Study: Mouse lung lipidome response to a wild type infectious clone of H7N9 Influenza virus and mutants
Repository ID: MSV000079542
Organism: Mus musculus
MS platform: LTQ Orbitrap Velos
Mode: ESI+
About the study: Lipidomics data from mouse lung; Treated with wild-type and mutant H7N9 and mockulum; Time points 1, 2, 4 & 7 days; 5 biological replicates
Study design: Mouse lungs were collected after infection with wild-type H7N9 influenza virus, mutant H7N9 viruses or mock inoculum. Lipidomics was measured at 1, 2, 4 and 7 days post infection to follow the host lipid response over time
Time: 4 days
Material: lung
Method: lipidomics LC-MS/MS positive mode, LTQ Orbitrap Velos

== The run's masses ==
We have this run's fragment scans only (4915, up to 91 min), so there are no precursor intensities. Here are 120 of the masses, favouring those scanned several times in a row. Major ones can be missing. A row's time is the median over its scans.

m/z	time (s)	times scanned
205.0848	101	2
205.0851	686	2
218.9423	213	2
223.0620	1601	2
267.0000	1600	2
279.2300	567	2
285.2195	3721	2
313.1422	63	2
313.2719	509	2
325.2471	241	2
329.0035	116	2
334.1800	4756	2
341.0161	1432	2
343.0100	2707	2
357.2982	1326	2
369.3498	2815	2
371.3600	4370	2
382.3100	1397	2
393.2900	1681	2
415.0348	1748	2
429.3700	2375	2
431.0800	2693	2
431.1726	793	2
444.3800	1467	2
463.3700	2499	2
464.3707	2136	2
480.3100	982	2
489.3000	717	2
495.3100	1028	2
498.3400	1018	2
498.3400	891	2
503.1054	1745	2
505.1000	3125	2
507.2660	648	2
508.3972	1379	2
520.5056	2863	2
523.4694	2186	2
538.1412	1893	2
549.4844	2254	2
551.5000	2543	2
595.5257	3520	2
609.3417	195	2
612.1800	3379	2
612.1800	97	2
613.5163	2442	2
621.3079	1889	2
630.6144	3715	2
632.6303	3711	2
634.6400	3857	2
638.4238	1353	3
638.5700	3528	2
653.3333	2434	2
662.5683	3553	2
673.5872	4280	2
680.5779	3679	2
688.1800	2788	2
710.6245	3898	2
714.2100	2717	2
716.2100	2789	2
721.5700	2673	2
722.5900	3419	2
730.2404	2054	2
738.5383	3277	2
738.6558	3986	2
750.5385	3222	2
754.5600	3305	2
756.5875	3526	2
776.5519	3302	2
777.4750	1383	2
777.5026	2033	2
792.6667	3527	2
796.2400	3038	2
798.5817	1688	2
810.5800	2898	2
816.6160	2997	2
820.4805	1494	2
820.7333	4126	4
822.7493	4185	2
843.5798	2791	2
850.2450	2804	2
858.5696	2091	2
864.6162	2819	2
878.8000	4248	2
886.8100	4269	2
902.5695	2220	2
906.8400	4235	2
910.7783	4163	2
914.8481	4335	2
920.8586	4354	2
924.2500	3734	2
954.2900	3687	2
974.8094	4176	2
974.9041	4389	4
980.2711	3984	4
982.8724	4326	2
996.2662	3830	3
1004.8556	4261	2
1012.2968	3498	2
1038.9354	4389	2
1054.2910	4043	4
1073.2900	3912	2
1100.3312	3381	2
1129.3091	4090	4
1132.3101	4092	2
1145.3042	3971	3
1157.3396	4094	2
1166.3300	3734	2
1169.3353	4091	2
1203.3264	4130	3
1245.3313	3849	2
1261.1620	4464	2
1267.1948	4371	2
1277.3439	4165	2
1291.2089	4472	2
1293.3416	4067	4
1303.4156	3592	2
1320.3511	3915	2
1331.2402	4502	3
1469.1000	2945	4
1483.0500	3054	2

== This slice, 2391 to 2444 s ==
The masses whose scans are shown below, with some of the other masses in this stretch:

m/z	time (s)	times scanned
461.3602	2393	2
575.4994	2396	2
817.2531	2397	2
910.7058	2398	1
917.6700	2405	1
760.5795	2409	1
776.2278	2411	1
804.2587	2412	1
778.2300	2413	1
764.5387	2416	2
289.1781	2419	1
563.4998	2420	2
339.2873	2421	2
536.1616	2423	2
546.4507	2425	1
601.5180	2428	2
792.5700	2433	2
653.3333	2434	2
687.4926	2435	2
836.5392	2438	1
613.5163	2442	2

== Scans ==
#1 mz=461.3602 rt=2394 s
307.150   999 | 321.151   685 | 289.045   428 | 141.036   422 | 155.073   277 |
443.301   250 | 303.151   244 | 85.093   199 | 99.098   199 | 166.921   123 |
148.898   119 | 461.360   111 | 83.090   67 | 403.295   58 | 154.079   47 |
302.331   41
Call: The ion is C29H49O4+. This scan alone may not settle the call. Much of the strong signal is not assigned to this ion.

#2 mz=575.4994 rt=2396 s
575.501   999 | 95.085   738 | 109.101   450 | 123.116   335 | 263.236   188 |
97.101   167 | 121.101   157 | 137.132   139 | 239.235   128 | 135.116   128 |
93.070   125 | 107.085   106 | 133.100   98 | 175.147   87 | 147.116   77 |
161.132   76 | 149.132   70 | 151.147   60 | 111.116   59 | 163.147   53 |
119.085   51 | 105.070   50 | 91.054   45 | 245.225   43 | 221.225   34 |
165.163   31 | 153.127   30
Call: The ion is C37H67O4+. Estimated probability 0.99. Likely class: Glycerolipids.
Peak formulas, by exact mass:
  91.054 C7H7+
  93.070 C7H9+
  95.085 C7H11+
  97.101 C7H13+
  105.070 C8H9+
  107.085 C8H11+
  109.101 C8H13+
  111.116 C8H15+
  119.085 C9H11+
  121.101 C9H13+
  123.116 C9H15+
  133.100 C10H13+
  135.116 C10H15+
  137.132 C10H17+
  147.116 C11H15+
  149.132 C11H17+
  151.147 C11H19+
  153.127 C10H17O+
  161.132 C12H17+
  163.147 C12H19+
  165.163 C12H21+
  175.147 C13H19+
  221.225 C16H29+
  239.235 C16H31O+
  245.225 C18H29+
  263.236 C18H31O+
  575.501 precursor

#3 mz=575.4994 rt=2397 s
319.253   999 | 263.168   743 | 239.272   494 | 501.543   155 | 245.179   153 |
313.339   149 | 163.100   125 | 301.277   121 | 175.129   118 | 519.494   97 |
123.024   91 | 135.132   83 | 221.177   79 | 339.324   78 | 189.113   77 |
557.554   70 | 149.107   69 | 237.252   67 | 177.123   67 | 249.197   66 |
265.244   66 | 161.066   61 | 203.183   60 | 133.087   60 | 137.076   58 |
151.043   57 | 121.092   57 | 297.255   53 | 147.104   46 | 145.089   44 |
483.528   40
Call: The ion is C37H67O4+. This scan alone may not settle the call.

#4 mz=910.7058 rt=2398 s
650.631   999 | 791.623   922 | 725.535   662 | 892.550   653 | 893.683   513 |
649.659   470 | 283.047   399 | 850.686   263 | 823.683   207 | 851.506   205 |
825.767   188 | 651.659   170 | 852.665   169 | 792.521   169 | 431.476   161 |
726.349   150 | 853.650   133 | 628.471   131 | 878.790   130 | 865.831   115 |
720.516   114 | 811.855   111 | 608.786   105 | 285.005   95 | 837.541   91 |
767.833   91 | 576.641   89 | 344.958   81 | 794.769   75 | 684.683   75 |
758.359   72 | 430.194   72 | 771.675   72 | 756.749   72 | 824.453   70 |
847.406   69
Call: Neutral losses: NH3 to 893.683, C2H4O2 to 850.686.

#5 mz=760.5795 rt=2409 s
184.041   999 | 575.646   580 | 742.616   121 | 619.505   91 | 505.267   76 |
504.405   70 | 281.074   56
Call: The ion is C42H83NO8P+.

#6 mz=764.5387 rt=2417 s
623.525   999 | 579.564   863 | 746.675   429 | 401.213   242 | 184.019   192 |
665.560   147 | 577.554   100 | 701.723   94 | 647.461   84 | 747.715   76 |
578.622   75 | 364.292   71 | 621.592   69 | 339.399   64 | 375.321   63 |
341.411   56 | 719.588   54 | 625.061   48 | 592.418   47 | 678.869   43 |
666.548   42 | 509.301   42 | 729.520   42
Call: Tentative composition C40H79NO10P+.

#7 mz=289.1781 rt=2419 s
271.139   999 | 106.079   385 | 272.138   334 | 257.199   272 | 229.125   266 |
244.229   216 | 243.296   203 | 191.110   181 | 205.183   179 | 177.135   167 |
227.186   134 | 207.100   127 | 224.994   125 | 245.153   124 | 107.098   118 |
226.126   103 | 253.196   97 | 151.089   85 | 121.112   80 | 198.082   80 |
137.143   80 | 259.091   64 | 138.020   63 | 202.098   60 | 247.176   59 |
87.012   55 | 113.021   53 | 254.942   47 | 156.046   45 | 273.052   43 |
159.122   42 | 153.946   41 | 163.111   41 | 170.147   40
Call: Tentative composition C18H25O3+. Much of the strong signal is not assigned to this ion.

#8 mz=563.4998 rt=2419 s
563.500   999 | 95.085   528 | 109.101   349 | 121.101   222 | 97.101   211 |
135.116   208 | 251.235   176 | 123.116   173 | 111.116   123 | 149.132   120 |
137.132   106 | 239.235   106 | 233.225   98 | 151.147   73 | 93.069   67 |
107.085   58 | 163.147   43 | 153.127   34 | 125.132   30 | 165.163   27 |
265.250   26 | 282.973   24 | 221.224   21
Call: The ion is C36H67O4+. Estimated probability 0.99. Likely class: Glycerolipids.
Peak formulas, by exact mass:
  93.069 C7H9+
  95.085 C7H11+
  97.101 C7H13+
  107.085 C8H11+
  109.101 C8H13+
  111.116 C8H15+
  121.101 C9H13+
  123.116 C9H15+
  125.132 C9H17+
  135.116 C10H15+
  137.132 C10H17+
  149.132 C11H17+
  151.147 C11H19+
  153.127 C10H17O+
  163.147 C12H19+
  165.163 C12H21+
  221.224 C16H29+
  233.225 C17H29+
  239.235 C16H31O+
  251.235 C17H31O+
  265.250 C18H33O+
  563.500 precursor

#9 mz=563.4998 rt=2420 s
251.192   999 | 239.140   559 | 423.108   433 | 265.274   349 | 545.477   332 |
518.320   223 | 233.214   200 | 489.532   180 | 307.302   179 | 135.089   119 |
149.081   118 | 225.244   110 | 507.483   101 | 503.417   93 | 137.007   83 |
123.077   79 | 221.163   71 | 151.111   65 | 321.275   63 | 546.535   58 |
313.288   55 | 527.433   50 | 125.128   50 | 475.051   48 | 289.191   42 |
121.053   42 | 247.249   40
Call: The ion is C36H67O4+. This scan alone may not settle the call. Much of the strong signal is not assigned to this ion.

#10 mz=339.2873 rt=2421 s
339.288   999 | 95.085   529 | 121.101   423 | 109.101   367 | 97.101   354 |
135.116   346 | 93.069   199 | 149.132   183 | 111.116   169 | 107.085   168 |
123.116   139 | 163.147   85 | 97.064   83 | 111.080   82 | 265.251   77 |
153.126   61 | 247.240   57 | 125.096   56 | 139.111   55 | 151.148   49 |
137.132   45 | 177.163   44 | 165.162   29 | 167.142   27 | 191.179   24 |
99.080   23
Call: The ion is C21H39O3+. Estimated probability 1.00.
Peak formulas, by exact mass:
  93.069 C7H9+
  95.085 C7H11+
  97.064 C6H9O+
  97.101 C7H13+
  99.080 C6H11O+
  107.085 C8H11+
  109.101 C8H13+
  111.080 C7H11O+
  111.116 C8H15+
  121.101 C9H13+
  123.116 C9H15+
  125.096 C8H13O+
  135.116 C10H15+
  137.132 C10H17+
  139.111 C9H15O+
  149.132 C11H17+
  151.148 C11H19+
  153.126 C10H17O+
  163.147 C12H19+
  165.162 C12H21+
  167.142 C11H19O+
  177.163 C13H21+
  191.179 C14H23+
  247.240 C18H31+ (loss of C3H8O3)
  265.251 C18H33O+ (loss of C3H6O2)
  339.288 precursor

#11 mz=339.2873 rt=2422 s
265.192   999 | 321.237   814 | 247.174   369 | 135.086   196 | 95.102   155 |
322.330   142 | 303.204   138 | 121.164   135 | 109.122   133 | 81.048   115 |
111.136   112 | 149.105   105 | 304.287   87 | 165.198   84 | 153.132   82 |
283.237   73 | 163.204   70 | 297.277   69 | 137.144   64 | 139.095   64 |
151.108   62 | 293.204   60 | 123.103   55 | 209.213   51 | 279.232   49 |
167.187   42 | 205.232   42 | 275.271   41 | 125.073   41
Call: The ion is C21H39O3+. This scan alone may not settle the call. Much of the strong signal is not assigned to this ion.

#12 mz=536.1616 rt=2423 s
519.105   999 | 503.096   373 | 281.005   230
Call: Likely siloxane background ion. This scan alone may not settle the call. Estimated probability 0.93.

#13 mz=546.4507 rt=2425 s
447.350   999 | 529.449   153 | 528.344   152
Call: Tentative composition C34H60NO4+. This scan alone may not settle the call.

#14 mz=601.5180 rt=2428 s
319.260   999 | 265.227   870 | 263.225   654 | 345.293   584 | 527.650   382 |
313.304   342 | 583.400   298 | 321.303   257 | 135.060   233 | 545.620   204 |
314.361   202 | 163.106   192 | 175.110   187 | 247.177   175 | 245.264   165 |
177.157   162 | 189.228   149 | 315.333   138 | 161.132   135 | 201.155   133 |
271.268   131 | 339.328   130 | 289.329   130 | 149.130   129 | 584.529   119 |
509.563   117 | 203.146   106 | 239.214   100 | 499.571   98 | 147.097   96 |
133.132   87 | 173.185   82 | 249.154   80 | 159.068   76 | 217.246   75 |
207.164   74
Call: Tentative composition C39H69O4+. This scan alone may not settle the call. Much of the strong signal is not assigned to this ion.

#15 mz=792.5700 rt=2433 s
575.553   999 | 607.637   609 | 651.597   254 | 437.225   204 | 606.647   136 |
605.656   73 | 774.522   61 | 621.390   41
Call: Tentative composition C42H83NO10P+. Estimated probability 0.89.
Peak formulas, by exact mass:
  607.637 C41H83O2+

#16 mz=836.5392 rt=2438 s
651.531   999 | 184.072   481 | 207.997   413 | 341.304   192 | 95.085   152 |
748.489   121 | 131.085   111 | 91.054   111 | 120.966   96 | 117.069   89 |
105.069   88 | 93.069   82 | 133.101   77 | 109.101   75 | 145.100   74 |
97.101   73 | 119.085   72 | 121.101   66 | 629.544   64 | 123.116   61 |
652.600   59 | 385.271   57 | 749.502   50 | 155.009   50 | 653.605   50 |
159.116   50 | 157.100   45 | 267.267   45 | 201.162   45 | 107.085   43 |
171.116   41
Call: Lipid: PS 40:6 (C46H78NO10P, [M+H]+).
Peak formulas, by exact mass:
  91.054 C7H7+
  93.069 C7H9+
  95.085 C7H11+
  97.101 C7H13+
  105.069 C8H9+
  107.085 C8H11+
  109.101 C8H13+
  117.069 C9H9+
  119.085 C9H11+
  121.101 C9H13+
  123.116 C9H15+
  131.085 C10H11+
  133.101 C10H13+
  145.100 C11H13+
  155.009 C3H8O5P+
  157.100 C12H13+
  159.116 C12H15+
  171.116 C13H15+
  201.162 C15H21+
  267.267 C18H35O+
  341.304 C21H41O3+
  629.544 C41H73O4+
  652.600 C44H78NO2+
  748.489 C42H71NO8P+ (loss of C4H8O2)

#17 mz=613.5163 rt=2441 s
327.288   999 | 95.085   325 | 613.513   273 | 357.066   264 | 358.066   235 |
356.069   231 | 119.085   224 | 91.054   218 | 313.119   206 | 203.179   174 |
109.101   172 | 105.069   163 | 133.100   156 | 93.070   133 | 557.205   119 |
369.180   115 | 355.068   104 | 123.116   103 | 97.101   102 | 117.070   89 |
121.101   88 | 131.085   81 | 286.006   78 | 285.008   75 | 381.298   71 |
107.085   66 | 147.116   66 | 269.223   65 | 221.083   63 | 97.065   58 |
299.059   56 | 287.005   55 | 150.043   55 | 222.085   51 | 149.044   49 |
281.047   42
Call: Tentative composition C40H69O4+.
Peak formulas, by exact mass:
  91.054 C7H7+
  93.070 C7H9+
  95.085 C7H11+
  97.065 C6H9O+
  97.101 C7H13+
  105.069 C8H9+
  107.085 C8H11+
  109.101 C8H13+
  117.070 C9H9+
  119.085 C9H11+
  121.101 C9H13+
  123.116 C9H15+
  131.085 C10H11+
  133.100 C10H13+
  147.116 C11H15+
  203.179 C15H23+
  327.288 C20H39O3+
  381.298 C23H41O4+
  613.513 precursor

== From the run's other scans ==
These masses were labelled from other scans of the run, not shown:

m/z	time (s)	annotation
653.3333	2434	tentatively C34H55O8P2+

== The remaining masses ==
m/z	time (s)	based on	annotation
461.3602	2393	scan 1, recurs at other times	probably C29H49O4+ (the spectrum may be mixed) (perhaps background, or a peak's tail)
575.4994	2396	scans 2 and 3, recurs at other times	C37H67O4+ (perhaps background, or a peak's tail)
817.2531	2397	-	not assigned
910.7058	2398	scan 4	not assigned
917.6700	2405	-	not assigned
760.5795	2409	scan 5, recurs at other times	probably C42H83NO8P+ (perhaps background, or a peak's tail)
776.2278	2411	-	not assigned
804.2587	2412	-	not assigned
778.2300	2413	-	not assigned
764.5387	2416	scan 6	tentatively C40H79NO10P+
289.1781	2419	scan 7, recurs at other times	tentatively C18H25O3+ (the spectrum may be mixed) (perhaps background, or a peak's tail)
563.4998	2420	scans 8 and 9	C36H67O4+
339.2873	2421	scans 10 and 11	C21H39O3+
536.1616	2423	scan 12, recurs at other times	probably a siloxane background ion (perhaps background, or a peak's tail)
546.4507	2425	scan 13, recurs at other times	tentatively C34H60NO4+ (perhaps background, or a peak's tail)
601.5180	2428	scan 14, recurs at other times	tentatively C39H69O4+ (the spectrum may be mixed) (perhaps background, or a peak's tail)
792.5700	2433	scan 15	tentatively C42H83NO10P+
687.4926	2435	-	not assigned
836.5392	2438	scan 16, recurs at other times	PS 40:6, C46H78NO10P [M+H]+ (perhaps background, or a peak's tail)
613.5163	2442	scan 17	tentatively C40H69O4+